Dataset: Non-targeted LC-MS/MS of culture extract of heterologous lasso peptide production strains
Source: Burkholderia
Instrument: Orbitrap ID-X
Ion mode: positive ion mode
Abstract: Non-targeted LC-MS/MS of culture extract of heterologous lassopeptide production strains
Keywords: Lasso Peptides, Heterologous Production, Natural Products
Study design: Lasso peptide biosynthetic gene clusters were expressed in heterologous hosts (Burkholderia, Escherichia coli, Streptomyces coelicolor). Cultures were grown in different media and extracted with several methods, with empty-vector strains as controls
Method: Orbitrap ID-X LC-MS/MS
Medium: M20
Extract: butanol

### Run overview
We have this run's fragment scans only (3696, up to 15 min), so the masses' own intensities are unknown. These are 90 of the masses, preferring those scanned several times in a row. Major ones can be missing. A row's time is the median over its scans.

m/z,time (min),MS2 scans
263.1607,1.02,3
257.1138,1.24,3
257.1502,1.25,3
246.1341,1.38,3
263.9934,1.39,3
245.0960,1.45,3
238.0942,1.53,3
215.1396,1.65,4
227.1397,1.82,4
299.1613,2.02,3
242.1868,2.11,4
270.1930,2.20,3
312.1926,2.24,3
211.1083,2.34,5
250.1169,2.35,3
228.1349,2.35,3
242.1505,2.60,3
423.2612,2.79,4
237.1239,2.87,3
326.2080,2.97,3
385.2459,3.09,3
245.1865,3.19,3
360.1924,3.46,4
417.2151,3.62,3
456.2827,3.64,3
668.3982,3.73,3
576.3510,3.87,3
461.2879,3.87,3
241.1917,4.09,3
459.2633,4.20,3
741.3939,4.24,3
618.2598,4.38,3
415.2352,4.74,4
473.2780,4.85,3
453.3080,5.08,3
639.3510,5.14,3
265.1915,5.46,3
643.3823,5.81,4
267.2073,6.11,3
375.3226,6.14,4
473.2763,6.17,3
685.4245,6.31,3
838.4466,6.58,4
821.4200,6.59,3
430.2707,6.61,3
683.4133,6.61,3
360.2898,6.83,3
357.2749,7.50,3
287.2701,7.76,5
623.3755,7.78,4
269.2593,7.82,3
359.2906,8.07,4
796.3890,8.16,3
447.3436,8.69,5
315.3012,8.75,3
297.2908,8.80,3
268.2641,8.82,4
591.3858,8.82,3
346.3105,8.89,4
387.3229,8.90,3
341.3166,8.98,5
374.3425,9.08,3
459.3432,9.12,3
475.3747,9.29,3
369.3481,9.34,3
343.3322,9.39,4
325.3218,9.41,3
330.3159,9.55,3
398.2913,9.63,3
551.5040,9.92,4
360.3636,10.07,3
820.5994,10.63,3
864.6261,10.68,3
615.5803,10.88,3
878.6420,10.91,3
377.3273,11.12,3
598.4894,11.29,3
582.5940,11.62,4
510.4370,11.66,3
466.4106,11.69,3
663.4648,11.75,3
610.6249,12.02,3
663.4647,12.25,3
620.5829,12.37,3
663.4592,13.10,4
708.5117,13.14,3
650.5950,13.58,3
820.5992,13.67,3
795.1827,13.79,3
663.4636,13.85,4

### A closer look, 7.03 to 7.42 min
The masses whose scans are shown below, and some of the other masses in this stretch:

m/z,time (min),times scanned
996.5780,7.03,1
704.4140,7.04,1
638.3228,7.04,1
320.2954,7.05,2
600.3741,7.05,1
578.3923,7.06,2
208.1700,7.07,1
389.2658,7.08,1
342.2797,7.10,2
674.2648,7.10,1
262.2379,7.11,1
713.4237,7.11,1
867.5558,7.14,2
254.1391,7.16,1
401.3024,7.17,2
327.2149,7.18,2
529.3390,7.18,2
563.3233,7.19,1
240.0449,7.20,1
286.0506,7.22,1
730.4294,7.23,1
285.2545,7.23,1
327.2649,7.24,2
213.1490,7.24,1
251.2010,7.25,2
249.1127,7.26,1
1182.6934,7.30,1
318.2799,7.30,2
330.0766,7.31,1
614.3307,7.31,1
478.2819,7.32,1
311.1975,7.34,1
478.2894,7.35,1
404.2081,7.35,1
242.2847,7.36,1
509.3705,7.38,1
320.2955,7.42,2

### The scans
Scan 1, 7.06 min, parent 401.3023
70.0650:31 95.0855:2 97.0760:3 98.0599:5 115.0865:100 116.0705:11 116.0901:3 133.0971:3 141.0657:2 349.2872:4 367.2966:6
Likely formula C21H40N2O5 ([M+H]+, ion C21H41N2O5+).
Fragment ions:
  116.0705 C5H10NO2+
  115.0865 C5H11N2O+
  98.0599 C5H8NO+
  70.0650 C4H8N+

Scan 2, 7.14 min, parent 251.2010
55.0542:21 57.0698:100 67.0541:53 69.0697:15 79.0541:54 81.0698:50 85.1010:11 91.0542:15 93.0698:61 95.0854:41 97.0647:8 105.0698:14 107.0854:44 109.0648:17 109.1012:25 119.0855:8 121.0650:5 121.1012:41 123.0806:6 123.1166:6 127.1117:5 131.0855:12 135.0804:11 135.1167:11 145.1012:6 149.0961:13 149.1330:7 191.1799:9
Composition C16H27O2+; not identified further.
Fragment ions:
  191.1799 C14H23+ (C2H4O2 lost)
  149.1330 C11H17+ (C5H10O2 lost)
  149.0961 C10H13O+ (C6H14O lost)
  135.1167 C10H15+ (C6H12O2 lost)
  135.0804 C9H11O+ (C7H16O lost)
  131.0855 C10H11+
  127.1117 C8H15O+ (C8H12O lost)
  123.1166 C9H15+ (C7H12O2 lost)
  123.0806 C8H11O+ (C8H16O lost)
  121.1012 C9H13+ (C7H14O2 lost)
  121.0650 C8H9O+ (C8H18O lost)
  119.0855 C9H11+ (C7H16O2 lost)
  109.1012 C8H13+ (C8H14O2 lost)
  109.0648 C7H9O+ (C9H18O lost)
  107.0854 C8H11+ (C8H16O2 lost)
  105.0698 C8H9+ (C8H18O2 lost)
  97.0647 C6H9O+ (C10H18O lost)
  95.0854 C7H11+ (C9H16O2 lost)
  93.0698 C7H9+ (C9H18O2 lost)
  91.0542 C7H7+ (C9H20O2 lost)
  85.1010 C6H13+ (C10H14O2 lost)
  81.0698 C6H9+ (C10H18O2 lost)
  79.0541 C6H7+ (C10H20O2 lost)
  69.0697 C5H9+ (C11H18O2 lost)
  67.0541 C5H7+ (C11H20O2 lost)
  57.0698 C4H9+ (C12H18O2 lost)
  55.0542 C4H7+ (C12H20O2 lost)

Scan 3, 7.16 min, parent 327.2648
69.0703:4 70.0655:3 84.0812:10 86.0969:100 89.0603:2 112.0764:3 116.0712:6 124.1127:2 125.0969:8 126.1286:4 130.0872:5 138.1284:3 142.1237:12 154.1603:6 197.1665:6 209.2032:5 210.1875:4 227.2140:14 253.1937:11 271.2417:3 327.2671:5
Likely formula C18H34N2O3 ([M+H]+, ion C18H35N2O3+).
Fragment ions:
  327.2671 C18H35N2O3+ precursor
  130.0872 C6H12NO2+ (C12H23NO lost)
  126.1286 C8H16N+
  125.0969 C8H13O+
  116.0712 C5H10NO2+
  86.0969 C5H12N+
  84.0812 C5H10N+
  69.0703 C5H9+

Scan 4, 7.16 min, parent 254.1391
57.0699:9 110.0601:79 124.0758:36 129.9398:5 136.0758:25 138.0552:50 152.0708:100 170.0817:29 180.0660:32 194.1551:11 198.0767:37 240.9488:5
Tentative composition C13H20NO4+.
Fragment ions:
  198.0767 C9H12NO4+ (C4H8 lost)
  180.0660 C9H10NO3+ (C4H10O lost)
  170.0817 C8H12NO3+ (C5H8O lost)
  152.0708 C8H10NO2+ (C5H10O2 lost)
  138.0552 C7H8NO2+ (C6H12O2 lost)
  136.0758 C8H10NO+ (C5H10O3 lost)
  124.0758 C7H10NO+ (C6H10O3 lost)
  110.0601 C6H8NO+ (C7H12O3 lost)
  57.0699 C4H9+ (C9H11NO4 lost)

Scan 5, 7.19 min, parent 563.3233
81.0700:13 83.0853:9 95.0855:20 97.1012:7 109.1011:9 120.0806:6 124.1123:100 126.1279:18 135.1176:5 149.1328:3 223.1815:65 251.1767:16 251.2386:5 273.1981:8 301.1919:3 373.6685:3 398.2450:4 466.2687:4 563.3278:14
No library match. Formula: undetermined. Low-mass fragments fit 126.1279 C8H16N+, 124.1123 C8H14N+, 120.0806 C8H10N+, 109.1011 C8H13+, 97.1012 C7H13+, 95.0855 C7H11+, 83.0853 C6H11+, 81.0700 C6H9+.

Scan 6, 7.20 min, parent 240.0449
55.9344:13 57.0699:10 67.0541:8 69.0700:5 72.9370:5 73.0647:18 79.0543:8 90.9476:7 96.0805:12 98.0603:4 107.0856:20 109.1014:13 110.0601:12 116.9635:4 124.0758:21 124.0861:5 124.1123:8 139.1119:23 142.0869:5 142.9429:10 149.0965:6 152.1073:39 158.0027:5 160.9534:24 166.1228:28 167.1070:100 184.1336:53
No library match. Formula: undetermined. Low-mass fragments fit 124.0758 C7H10NO+, 110.0601 C6H8NO+, 79.0543 C6H7+, 69.0700 C5H9+, 67.0541 C5H7+.

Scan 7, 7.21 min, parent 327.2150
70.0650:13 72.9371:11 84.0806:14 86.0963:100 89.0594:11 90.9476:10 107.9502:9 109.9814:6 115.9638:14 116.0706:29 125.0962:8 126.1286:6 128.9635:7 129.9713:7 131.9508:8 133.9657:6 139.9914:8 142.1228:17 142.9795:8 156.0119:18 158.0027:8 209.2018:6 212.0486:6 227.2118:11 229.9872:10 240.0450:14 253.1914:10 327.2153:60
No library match. Formula: undetermined. Low-mass fragments fit 142.1228 C8H16NO+, 125.0962 C8H13O+, 116.0706 C5H10NO2+, 89.0594 C4H9O2+, 86.0963 C5H12N+, 84.0806 C5H10N+, 70.0650 C4H8N+. Often a marker: 86.0963 (leucine or isoleucine immonium); isomers are possible.

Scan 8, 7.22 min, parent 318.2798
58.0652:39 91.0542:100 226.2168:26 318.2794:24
Likely formula C21H36NO ([M]+, ion C21H36NO+).
Ranked candidates for C21H36NO [M]+:
  CC(=O)CCCCCCCCCC[N+](C)(C)Cc1ccccc1 (in silico) (0.23)
  something else (0.77)
Fragment ions:
  318.2794 C21H36NO+ precursor
  226.2168 C14H28NO+ (C7H8 lost)
  91.0542 C7H7+
  58.0652 C3H8N+

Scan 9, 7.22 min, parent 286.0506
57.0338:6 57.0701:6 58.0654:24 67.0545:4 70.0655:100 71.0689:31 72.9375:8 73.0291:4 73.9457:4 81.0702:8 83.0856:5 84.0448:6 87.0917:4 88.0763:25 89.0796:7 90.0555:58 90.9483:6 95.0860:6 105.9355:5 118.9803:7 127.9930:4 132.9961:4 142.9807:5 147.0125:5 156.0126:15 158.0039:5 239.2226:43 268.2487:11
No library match. Formula: undetermined. Low-mass fragments fit 95.0860 C7H11+, 90.0555 C3H8NO2+, 88.0763 C4H10NO+, 84.0448 C4H6NO+, 83.0856 C6H11+, 81.0702 C6H9+, 70.0655 C4H8N+, 58.0654 C3H8N+, 57.0701 C4H9+, 57.0338 C3H5O+. Often a marker: 70.0655 (proline immonium); isomers are possible.

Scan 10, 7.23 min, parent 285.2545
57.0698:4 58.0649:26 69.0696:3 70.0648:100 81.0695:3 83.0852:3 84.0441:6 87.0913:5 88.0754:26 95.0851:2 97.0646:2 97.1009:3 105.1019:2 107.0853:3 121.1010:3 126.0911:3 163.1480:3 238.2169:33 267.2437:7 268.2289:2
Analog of FA 12:1 amide of ornithine; mass difference -27.9949, -CO. So [M+H]+ of C16H32N2O2. The scaffold is a hypothesis.
Fragment ions:
  121.1010 C9H13+
  107.0853 C8H11+
  105.1019 C4H13N2O+ (C12H20O lost)
  97.1009 C7H13+ (C9H20N2O2 lost)
  95.0851 C7H11+ (C9H22N2O2 lost)
  88.0754 C4H10NO+ (C12H23NO lost)
  87.0913 C4H11N2+ (C12H22O2 lost)
  83.0852 C6H11+
  81.0695 C6H9+
  70.0648 C4H8N+
  69.0696 C5H9+

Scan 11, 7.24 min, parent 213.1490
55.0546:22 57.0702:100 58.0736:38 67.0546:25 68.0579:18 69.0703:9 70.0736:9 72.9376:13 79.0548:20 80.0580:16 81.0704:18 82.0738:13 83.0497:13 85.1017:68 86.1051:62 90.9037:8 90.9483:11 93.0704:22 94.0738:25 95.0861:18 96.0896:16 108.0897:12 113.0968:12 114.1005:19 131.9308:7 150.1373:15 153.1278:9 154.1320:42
Composition C12H21O3+; not identified further.
Fragment ions:
  153.1278 C10H17O+ (C2H4O2 lost)
  113.0968 C7H13O+ (C5H8O2 lost)
  95.0861 C7H11+ (C5H10O3 lost)
  93.0704 C7H9+ (C5H12O3 lost)
  85.1017 C6H13+ (C6H8O3 lost)
  83.0497 C5H7O+ (C7H14O2 lost)
  81.0704 C6H9+ (C6H12O3 lost)
  79.0548 C6H7+ (C6H14O3 lost)
  69.0703 C5H9+ (C7H12O3 lost)
  67.0546 C5H7+ (C7H14O3 lost)
  57.0702 C4H9+ (C8H12O3 lost)
  55.0546 C4H7+ (C8H14O3 lost)

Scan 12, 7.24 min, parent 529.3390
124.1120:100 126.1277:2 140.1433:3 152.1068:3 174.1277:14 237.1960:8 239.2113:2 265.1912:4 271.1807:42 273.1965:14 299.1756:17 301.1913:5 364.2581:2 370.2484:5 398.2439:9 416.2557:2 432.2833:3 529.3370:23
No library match. Tentative formulas, best first: C29H45N4O5+ 0.20. Low-mass fragments fit 174.1277 C12H16N+, 124.1120 C8H14N+.

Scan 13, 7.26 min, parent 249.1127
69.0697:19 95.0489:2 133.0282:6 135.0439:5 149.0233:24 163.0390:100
Likely formula C14H16O4 ([M+H]+, ion C14H17O4+).
Ranked candidates for C14H16O4 [M+H]+:
  C=C(C)CCOC(=O)c1ccccc1C(=O)OC (0.09)
  C=CCCCOC(=O)c1ccccc1C(=O)OC (in silico) (0.04)
  something else (0.87)
Fragment ions:
  163.0390 C9H7O3+ (C5H10O lost)
  149.0233 C8H5O3+ (C6H12O lost)
  135.0439 C8H7O2+ (C6H10O2 lost)
  133.0282 C8H5O2+ (C6H12O2 lost)
  69.0697 C5H9+ (C9H8O4 lost)

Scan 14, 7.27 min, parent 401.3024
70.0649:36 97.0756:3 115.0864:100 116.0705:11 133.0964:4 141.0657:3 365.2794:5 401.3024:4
Likely formula C21H40N2O5 ([M+H]+, ion C21H41N2O5+).
Fragment ions:
  401.3024 C21H41N2O5+ precursor
  365.2794 C21H37N2O3+ (2 H2O lost)
  133.0964 C5H13N2O2+
  116.0705 C5H10NO2+
  115.0864 C5H11N2O+
  70.0649 C4H8N+

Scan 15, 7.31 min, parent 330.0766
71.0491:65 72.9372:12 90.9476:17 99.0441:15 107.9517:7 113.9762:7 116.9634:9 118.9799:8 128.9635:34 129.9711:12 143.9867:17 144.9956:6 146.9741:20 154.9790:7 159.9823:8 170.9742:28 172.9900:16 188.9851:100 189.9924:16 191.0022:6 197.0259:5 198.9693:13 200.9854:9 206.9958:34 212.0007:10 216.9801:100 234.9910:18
Probably not a sample metabolite as such: iron adduct ion, FeC13H22O6+.

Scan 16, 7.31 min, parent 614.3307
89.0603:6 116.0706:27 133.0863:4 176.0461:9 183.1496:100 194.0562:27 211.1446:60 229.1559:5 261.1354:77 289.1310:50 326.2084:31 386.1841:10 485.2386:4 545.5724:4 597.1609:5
Tentative composition C30H44N7O7+.
Fragment ions:
  485.2386 C25H33N4O6+ (C5H11N3O lost)
  261.1354 C13H17N4O2+
  211.1446 C11H19N2O2+
  194.0562 C8H8N3O3+
  183.1496 C10H19N2O+
  176.0461 C8H6N3O2+
  116.0706 C5H10NO2+

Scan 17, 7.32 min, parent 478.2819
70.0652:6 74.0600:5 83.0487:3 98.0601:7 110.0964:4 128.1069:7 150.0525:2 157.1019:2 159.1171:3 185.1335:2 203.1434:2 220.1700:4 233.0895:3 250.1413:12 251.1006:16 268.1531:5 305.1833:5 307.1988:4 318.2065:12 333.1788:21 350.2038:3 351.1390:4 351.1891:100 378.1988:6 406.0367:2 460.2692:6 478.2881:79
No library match. Formula: undetermined. Low-mass fragments fit 128.1069 C7H14NO+, 98.0601 C5H8NO+, 74.0600 C3H8NO+, 70.0652 C4H8N+.

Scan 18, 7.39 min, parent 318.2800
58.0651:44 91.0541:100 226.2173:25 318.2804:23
Likely formula C21H36NO ([M]+, ion C21H36NO+).
Ranked candidates for C21H36NO [M]+:
  CC(=O)CCCCCCCCCC[N+](C)(C)Cc1ccccc1 (in silico) (0.23)
  something else (0.77)
Fragment ions:
  318.2804 C21H36NO+ precursor
  226.2173 C14H28NO+ (C7H8 lost)
  91.0541 C7H7+
  58.0651 C3H8N+

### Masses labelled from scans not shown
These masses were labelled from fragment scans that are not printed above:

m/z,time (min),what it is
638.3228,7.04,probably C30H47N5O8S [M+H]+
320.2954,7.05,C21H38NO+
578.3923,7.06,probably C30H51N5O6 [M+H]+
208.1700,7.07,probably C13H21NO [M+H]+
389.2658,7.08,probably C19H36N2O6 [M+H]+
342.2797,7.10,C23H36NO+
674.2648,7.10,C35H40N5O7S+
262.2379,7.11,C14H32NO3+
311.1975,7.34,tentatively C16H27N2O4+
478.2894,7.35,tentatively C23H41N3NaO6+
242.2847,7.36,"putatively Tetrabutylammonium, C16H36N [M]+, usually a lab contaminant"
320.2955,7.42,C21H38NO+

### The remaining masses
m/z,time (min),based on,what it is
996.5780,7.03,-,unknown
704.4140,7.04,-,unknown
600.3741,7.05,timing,probably [M+Na]+ of the molecule that gives 578.3923 (C30H51N5O6)
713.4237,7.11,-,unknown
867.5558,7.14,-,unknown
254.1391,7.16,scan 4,tentatively C13H20NO4+
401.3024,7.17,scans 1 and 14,probably C21H40N2O5 [M+H]+
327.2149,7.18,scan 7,unknown
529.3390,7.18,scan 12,unknown
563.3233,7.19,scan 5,unknown
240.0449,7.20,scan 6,unknown
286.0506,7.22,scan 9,unknown
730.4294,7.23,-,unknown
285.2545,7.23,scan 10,probably C16H32N2O2 [M+H]+
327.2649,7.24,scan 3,probably C18H34N2O3 [M+H]+
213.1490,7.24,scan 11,C12H21O3+
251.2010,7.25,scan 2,C16H27O2+
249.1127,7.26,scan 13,probably C14H16O4 [M+H]+
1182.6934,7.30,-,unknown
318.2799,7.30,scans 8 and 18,probably C21H36NO [M]+
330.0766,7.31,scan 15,probably an iron adduct ion
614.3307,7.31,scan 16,tentatively C30H44N7O7+
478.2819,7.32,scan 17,unknown
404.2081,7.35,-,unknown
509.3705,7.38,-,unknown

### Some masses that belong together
- At 7.06 min, 2 masses probably come from one molecule, C30H51N5O6: 578.3923 [M+H]+ and 600.3741 [M+Na]+.